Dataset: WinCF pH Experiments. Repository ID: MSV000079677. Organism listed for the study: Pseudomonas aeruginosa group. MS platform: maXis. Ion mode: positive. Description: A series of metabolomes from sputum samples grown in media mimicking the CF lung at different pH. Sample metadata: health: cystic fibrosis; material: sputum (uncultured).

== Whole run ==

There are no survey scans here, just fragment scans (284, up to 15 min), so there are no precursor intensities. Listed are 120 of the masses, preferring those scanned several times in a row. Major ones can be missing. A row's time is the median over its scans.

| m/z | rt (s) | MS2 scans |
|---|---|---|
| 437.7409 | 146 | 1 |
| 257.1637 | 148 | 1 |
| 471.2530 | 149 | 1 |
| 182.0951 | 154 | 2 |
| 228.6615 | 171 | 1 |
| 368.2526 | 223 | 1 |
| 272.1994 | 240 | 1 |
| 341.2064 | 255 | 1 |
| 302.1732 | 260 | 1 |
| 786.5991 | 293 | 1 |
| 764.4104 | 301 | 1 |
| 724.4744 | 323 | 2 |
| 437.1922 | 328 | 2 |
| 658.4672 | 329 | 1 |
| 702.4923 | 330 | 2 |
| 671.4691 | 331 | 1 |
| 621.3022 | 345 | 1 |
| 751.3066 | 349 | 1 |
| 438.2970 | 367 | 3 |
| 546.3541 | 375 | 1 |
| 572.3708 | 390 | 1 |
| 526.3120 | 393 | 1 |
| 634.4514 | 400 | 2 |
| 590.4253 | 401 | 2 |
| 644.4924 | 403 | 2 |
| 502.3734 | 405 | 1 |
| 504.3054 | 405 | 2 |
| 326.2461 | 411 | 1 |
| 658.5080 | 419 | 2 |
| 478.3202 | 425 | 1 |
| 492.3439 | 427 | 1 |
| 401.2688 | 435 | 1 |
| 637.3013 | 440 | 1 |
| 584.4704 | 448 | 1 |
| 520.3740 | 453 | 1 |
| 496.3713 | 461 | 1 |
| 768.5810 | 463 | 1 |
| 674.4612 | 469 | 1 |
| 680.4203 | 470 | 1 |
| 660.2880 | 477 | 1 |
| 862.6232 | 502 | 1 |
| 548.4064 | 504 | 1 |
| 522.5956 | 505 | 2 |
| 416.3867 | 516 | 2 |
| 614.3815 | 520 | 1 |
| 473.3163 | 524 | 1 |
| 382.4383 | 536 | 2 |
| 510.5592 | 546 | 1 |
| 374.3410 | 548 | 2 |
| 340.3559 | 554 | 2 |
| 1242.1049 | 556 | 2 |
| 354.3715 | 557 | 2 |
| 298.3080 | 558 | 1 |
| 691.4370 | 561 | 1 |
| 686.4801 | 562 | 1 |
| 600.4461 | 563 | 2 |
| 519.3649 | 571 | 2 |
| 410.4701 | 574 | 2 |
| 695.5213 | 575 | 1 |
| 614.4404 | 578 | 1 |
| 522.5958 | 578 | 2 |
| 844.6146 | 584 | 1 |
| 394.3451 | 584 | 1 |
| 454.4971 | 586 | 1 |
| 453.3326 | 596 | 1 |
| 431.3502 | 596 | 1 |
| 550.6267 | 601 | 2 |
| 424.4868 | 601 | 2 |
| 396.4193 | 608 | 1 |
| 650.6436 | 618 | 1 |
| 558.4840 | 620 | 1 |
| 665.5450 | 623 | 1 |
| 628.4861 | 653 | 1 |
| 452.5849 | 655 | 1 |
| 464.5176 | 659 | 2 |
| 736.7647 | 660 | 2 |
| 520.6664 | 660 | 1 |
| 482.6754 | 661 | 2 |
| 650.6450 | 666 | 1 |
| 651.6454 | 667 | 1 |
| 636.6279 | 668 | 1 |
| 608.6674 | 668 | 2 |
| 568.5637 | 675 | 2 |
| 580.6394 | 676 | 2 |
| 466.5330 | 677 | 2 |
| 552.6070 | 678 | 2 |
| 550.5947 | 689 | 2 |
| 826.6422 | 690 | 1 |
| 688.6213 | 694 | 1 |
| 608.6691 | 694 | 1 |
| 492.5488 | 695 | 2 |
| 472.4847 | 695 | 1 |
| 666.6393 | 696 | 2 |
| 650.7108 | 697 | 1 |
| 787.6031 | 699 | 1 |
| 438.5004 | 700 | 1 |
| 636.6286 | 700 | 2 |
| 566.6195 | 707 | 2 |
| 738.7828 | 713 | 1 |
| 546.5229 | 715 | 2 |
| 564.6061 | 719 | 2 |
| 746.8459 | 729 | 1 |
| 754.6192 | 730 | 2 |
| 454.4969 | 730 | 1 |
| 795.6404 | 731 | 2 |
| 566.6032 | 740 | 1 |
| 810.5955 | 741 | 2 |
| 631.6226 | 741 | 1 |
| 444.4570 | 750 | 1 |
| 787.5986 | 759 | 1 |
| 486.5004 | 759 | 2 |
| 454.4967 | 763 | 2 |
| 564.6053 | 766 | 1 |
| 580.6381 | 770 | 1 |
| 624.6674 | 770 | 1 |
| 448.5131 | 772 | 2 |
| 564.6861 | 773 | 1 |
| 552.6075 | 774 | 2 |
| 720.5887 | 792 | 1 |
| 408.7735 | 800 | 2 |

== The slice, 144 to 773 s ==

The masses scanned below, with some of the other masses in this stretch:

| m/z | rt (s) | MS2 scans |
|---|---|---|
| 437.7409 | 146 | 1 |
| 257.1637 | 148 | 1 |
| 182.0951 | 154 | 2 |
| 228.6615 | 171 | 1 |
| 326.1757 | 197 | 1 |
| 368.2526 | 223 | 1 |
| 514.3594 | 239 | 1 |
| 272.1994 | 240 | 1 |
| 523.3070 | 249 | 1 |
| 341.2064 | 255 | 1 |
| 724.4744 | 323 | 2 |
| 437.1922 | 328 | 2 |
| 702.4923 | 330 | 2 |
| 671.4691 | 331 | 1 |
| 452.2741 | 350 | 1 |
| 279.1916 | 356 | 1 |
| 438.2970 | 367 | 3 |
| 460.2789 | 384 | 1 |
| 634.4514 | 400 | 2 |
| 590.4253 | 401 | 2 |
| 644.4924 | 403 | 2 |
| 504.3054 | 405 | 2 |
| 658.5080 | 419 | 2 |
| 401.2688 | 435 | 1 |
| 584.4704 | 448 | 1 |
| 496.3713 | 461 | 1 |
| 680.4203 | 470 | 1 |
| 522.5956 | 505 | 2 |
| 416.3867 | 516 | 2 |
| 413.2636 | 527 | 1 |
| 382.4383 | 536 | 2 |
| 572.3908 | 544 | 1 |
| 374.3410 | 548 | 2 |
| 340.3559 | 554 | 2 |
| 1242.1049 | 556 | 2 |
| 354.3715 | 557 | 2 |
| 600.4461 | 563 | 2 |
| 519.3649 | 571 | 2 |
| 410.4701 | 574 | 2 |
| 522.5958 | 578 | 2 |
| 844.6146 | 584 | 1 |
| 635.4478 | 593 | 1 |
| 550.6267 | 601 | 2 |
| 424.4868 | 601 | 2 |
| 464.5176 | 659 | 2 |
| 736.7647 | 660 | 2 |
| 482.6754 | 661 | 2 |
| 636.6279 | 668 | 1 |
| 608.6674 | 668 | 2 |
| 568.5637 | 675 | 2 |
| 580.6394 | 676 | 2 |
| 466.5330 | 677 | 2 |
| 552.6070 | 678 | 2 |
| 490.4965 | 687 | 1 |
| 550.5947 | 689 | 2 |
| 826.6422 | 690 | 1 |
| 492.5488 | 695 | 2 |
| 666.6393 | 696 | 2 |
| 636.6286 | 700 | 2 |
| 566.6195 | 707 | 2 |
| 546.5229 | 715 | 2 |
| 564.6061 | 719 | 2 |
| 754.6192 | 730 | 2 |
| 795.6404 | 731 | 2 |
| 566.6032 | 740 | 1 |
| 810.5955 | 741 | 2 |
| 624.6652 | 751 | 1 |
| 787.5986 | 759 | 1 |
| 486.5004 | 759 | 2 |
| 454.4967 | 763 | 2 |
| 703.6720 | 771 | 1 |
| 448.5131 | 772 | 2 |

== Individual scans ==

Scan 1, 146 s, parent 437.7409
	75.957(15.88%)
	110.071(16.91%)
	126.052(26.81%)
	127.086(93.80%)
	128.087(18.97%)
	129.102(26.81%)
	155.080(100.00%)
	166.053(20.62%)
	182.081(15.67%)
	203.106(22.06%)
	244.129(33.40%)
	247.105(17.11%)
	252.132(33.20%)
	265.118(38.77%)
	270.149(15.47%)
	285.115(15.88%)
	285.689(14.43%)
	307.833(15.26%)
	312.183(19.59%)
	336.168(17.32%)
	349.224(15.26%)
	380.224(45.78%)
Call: Low-mass fragments fit 129.102 C6H13N2O+, 110.071 C5H8N3+.

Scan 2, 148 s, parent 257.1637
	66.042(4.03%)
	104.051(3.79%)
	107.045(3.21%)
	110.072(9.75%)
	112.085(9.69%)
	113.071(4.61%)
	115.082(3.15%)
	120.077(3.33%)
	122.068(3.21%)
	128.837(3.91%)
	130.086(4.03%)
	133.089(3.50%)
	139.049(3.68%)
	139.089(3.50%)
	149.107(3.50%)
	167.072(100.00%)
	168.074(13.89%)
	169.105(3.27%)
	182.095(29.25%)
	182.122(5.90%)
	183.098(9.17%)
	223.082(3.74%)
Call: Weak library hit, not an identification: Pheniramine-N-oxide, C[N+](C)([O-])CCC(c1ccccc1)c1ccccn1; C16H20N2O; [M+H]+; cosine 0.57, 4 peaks. Tentative formulas, best first: C16H21N2O+, score 0.25.

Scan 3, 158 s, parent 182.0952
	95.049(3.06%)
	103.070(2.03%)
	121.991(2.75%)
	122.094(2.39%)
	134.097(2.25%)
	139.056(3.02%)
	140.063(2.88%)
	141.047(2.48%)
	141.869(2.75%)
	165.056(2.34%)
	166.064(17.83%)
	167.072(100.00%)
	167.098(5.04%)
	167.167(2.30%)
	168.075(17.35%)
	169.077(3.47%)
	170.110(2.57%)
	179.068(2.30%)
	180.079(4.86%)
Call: Tentative composition C13H12N+. The call may need more than this one scan.
Peak formulas, by exact mass: 166.064 C12H8N+ loss of CH4 | 167.072 C12H9N+•

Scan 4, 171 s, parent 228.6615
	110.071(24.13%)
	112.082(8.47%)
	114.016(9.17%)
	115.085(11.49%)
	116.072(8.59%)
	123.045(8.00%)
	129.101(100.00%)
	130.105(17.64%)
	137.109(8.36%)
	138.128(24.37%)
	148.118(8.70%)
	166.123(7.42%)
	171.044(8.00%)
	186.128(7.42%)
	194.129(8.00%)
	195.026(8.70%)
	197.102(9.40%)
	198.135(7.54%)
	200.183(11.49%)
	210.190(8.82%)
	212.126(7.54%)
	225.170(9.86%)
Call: Unassigned.

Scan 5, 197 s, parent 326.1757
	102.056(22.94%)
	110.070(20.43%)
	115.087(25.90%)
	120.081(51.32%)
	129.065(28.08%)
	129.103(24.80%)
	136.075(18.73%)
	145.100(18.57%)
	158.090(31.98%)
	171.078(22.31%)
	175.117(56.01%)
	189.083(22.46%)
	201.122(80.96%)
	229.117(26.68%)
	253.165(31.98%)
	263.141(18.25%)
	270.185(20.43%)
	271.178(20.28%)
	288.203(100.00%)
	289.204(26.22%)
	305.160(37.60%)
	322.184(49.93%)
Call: Low-mass fragments fit 129.103 C6H13N2O+, 120.081 C8H10N+, 115.087 C5H11N2O+.

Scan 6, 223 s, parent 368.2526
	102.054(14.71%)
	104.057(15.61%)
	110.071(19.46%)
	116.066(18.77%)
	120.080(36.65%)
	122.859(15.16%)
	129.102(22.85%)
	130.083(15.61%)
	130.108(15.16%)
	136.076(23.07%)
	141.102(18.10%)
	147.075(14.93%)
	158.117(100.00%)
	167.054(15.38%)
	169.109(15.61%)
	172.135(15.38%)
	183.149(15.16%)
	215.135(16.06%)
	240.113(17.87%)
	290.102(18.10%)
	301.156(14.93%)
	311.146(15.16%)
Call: Low-mass fragments fit 136.076 C8H10NO+, 120.080 C8H10N+.

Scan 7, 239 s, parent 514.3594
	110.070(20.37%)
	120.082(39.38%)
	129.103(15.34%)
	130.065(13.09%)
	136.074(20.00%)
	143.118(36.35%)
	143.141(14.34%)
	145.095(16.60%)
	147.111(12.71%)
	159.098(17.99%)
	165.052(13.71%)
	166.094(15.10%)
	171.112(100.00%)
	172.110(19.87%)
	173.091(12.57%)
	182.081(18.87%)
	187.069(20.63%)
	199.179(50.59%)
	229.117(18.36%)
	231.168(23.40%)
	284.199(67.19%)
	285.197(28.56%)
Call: Tentative composition C25H48N5O6+.
Peak formulas, by exact mass: 110.070 C5H8N3+ | 130.065 C9H8N+ | 136.074 C6H8N4+• | 143.118 C7H15N2O+ | 171.112 C8H15N2O2+ | 182.081 C9H12NO3+ | 187.069 C5H9N5O3+• | 229.117 C10H17N2O4+

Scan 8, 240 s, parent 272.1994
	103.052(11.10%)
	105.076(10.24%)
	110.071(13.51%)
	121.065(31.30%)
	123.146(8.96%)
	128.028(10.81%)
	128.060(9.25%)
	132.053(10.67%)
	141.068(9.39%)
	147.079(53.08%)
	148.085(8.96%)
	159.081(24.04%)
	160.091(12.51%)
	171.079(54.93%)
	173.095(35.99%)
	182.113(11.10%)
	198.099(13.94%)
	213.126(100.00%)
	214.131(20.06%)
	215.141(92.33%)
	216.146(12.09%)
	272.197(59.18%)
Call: Mass differences fit C3H9N to 213.126. Low-mass fragments fit 121.065 C8H9O+.

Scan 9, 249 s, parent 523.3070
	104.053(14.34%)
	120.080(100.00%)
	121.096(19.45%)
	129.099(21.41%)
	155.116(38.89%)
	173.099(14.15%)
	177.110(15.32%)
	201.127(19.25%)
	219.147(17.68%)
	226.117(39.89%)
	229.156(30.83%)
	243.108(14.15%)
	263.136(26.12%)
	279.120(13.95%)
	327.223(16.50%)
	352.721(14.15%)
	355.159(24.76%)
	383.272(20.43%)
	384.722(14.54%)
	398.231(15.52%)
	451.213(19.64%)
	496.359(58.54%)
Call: Low-mass fragments fit 121.096 C4H13N2O2+, 120.080 C8H10N+.

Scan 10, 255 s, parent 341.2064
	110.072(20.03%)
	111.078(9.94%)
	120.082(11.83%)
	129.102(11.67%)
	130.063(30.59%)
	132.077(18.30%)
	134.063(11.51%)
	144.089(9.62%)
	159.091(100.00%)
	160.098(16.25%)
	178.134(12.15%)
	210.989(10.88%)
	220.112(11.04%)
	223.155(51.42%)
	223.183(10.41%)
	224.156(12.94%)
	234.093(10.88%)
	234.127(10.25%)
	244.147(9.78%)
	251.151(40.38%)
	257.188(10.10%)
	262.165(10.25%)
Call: Tentative formulas, best first: C17H29N2O5+, score 0.21. Low-mass fragments fit 120.082 C8H10N+.

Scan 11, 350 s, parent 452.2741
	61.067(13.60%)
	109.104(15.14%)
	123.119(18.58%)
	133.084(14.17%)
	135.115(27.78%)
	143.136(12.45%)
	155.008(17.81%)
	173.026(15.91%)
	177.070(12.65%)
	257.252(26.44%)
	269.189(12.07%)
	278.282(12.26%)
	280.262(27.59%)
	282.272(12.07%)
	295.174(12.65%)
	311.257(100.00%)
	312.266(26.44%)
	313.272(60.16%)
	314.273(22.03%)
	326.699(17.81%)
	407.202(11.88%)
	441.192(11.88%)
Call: Mass differences fit C2H8NO4P to 311.257.

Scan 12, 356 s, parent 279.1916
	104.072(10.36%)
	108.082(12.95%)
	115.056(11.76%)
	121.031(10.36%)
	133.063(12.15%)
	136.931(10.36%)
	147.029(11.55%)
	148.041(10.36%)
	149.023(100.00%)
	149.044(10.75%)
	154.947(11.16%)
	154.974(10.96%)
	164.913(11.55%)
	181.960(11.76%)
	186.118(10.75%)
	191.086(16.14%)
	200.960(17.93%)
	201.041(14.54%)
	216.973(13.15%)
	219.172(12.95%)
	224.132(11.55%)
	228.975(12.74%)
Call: Low-mass fragments fit 104.072 C4H10NO2+.

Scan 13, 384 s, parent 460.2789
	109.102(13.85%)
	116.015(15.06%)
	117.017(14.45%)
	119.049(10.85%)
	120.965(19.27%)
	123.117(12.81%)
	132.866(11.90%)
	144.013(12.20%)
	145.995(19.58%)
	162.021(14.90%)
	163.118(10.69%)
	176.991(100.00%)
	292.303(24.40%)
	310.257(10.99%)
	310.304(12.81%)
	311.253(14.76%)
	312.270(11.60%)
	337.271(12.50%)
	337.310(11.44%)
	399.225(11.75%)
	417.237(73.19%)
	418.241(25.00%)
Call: Tentatively the lipid LPE O-16:1 (C21H44NO6P, [M+Na]+).
Peak formulas, by exact mass: 109.102 C8H13+ | 119.049 C8H7O+ | 123.117 C9H15+ | 176.991 C3H7NaO5P+ | 337.271 C19H38NaO3+ | 399.225 C19H37NaO5P+ loss of C2H7NO | 417.237 C19H39NaO6P+ loss of C2H5N

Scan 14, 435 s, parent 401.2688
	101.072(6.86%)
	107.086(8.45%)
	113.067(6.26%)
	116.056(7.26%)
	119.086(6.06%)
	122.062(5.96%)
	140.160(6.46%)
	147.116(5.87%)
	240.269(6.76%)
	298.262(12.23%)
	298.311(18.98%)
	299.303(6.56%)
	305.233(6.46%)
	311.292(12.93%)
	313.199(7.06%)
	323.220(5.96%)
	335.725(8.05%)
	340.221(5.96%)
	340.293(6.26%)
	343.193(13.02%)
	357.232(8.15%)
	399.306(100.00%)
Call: Tentative composition C25H37O4+. Much of the strong signal is not assigned to this ion.

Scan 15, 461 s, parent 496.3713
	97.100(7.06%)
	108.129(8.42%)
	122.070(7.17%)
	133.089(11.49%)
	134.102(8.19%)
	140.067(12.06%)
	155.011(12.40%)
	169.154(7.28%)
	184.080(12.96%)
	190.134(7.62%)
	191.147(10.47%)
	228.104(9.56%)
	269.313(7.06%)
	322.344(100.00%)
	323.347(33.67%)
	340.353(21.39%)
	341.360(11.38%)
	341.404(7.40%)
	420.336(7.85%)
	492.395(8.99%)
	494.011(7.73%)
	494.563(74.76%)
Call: Low-mass fragments fit 97.100 C7H13+.

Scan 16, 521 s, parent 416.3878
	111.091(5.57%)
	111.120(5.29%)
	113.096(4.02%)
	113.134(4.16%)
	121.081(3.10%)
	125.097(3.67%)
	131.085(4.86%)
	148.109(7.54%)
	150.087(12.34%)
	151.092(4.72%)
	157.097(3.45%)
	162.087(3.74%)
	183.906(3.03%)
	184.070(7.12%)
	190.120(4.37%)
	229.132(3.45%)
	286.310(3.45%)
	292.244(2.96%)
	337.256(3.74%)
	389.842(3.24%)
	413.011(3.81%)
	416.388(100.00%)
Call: Low-mass fragments fit 131.085 C10H11+, 125.097 C8H13O+.

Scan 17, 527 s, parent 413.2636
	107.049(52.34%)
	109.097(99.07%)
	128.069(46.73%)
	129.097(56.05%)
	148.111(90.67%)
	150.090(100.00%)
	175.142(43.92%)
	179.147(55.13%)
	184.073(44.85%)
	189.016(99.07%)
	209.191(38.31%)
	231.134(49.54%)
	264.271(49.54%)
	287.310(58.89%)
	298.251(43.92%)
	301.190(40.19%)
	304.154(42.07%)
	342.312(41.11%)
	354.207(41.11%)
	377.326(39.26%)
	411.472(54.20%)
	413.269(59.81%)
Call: Not annotated.

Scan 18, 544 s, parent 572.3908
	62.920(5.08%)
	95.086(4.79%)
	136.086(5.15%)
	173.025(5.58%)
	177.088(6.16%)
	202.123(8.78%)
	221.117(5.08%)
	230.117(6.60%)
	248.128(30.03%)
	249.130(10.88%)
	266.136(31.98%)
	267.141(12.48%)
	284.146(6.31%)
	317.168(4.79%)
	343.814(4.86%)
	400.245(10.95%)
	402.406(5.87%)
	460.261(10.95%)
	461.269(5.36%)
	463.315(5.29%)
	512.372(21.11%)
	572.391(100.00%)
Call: Low-mass fragments fit 136.086 C7H10N3+, 95.086 C7H11+.

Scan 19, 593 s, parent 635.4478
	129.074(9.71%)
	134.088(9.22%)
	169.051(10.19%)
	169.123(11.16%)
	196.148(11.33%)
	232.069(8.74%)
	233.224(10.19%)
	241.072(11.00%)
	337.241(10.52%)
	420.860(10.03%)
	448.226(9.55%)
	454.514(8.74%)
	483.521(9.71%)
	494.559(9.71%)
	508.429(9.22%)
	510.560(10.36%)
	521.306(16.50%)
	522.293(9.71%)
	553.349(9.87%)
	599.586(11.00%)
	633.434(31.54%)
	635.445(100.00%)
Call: Low-mass fragments fit 169.123 C10H17O2+.

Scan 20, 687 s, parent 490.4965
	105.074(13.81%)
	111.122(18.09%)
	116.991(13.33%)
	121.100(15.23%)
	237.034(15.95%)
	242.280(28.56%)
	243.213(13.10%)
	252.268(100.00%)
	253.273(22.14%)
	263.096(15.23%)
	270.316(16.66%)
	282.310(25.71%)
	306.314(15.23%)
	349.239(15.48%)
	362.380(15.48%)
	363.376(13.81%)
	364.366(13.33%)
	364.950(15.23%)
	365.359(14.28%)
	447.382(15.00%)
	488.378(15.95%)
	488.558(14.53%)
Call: Tentative formulas, best first: C33H64NO+, score 0.12. Low-mass fragments fit 121.100 C9H13+.

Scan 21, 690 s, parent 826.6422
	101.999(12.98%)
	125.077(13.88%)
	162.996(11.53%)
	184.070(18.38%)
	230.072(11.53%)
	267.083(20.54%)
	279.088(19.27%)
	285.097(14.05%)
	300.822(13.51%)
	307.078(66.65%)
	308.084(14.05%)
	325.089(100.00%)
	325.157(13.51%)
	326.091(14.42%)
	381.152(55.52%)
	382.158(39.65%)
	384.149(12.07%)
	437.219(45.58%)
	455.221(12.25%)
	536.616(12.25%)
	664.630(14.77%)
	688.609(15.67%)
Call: Not annotated.

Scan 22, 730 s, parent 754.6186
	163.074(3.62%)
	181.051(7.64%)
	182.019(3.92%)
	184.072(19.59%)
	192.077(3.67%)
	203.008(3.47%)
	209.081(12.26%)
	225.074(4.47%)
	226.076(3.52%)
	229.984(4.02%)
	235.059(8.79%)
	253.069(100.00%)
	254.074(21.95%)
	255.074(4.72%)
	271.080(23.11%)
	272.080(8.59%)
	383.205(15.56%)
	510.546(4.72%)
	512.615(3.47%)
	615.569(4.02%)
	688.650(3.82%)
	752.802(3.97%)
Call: Tentative composition C44H84NO8+.
Peak formulas, by exact mass: 209.081 C11H13O4+ | 225.074 C11H13O5+ | 235.059 C12H11O5+ | 253.069 C12H13O6+ | 271.080 C12H15O7+ | 383.205 C20H31O7+ | 615.569 C41H75O3+

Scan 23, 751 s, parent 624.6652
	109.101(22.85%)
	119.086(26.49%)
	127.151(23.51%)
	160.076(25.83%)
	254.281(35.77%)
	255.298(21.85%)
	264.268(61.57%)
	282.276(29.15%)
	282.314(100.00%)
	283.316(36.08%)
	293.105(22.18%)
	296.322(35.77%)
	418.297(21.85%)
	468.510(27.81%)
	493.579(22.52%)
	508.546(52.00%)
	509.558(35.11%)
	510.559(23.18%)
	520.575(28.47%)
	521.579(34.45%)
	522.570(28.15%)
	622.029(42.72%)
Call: Tentative composition C41H86NO2+. Much of the strong signal is not assigned to this ion.

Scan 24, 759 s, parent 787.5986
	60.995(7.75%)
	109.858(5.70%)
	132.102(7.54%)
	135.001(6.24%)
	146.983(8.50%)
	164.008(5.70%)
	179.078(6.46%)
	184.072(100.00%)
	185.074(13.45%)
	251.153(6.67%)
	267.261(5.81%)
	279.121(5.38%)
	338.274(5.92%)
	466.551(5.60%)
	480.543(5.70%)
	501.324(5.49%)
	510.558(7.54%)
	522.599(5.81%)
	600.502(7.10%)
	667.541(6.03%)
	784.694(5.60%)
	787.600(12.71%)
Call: Ion C43H84N2O8P+, likely [M+NH4]+ of C43H80NO8P; structure open. Class: Glycerophospholipids.
Peak formulas, by exact mass: 132.102 C6H14NO2+ | 146.983 C4H4O4P+ | 279.121 C15H19O5+ | 510.558 C34H72NO+ | 522.599 C36H76N+ | 787.600 C43H84N2O8P+ precursor

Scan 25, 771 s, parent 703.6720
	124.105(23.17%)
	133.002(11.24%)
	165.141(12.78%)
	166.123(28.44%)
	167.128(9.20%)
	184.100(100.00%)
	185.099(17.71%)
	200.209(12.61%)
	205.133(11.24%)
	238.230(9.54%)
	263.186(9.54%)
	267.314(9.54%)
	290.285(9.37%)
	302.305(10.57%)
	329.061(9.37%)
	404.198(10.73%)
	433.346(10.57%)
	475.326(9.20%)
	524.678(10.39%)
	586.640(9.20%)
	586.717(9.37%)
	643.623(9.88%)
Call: Tentative formulas, best first: C45H87N2O3+, score 0.44.

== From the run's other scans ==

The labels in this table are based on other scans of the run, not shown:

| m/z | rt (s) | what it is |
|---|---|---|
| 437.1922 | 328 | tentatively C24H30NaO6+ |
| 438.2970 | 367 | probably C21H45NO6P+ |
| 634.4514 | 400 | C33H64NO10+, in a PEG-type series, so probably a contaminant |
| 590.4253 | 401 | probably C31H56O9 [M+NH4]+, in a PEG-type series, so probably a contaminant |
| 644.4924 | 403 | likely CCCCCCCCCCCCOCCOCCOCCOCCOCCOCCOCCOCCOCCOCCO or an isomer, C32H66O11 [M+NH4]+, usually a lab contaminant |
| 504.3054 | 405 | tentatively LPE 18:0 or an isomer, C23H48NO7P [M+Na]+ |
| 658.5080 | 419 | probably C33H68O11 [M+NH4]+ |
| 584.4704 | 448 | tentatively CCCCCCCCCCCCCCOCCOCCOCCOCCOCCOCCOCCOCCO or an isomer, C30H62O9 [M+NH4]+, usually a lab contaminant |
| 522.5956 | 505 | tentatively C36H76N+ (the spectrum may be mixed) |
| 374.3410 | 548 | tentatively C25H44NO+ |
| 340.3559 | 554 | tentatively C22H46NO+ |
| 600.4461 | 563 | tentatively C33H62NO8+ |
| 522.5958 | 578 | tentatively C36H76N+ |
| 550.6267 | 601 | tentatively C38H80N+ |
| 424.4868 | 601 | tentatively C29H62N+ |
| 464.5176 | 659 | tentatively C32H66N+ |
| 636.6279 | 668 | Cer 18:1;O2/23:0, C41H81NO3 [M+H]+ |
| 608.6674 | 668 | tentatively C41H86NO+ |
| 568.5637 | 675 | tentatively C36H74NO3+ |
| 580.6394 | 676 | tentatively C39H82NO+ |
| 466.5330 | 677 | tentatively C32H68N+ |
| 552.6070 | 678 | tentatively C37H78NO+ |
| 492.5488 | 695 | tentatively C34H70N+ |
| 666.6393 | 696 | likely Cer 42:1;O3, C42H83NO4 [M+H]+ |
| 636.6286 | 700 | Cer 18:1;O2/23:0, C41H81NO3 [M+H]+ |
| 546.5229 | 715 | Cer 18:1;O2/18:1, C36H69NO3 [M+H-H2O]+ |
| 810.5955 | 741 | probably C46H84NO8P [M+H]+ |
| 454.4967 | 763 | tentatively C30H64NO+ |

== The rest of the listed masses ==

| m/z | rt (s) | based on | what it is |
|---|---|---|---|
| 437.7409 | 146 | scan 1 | unknown |
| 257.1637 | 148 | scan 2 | unknown |
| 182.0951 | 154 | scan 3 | tentatively C13H12N+ |
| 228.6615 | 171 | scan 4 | unknown |
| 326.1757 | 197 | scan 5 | unknown |
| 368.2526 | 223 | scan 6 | unknown |
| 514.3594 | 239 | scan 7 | tentatively C25H48N5O6+ |
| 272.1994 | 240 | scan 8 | unknown |
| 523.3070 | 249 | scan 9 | unknown |
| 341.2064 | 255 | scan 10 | unknown |
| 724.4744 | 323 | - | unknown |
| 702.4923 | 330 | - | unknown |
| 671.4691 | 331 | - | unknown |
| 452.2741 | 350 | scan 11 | unknown |
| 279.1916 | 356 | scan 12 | unknown |
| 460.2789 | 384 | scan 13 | tentatively LPE O-16:1, C21H44NO6P [M+Na]+ |
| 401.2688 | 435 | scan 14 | tentatively C25H37O4+ (the spectrum may be mixed) |
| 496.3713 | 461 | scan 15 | unknown |
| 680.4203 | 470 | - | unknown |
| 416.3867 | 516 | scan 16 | unknown |
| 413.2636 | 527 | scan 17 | unknown |
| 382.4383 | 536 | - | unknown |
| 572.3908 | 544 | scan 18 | unknown |
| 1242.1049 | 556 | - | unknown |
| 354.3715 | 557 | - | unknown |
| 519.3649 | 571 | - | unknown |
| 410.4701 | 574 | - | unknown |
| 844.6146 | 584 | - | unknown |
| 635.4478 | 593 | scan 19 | unknown |
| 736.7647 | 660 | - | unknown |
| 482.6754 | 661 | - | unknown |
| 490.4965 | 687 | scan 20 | unknown |
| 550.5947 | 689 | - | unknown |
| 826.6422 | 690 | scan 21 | unknown |
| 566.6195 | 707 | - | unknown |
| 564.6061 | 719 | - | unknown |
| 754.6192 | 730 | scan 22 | tentatively C44H84NO8+ |
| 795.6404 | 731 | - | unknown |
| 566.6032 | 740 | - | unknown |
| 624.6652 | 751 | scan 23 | tentatively C41H86NO2+ (the spectrum may be mixed) |
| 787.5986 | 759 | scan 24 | probably C43H80NO8P [M+NH4]+ |
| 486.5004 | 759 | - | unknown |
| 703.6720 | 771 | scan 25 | unknown |
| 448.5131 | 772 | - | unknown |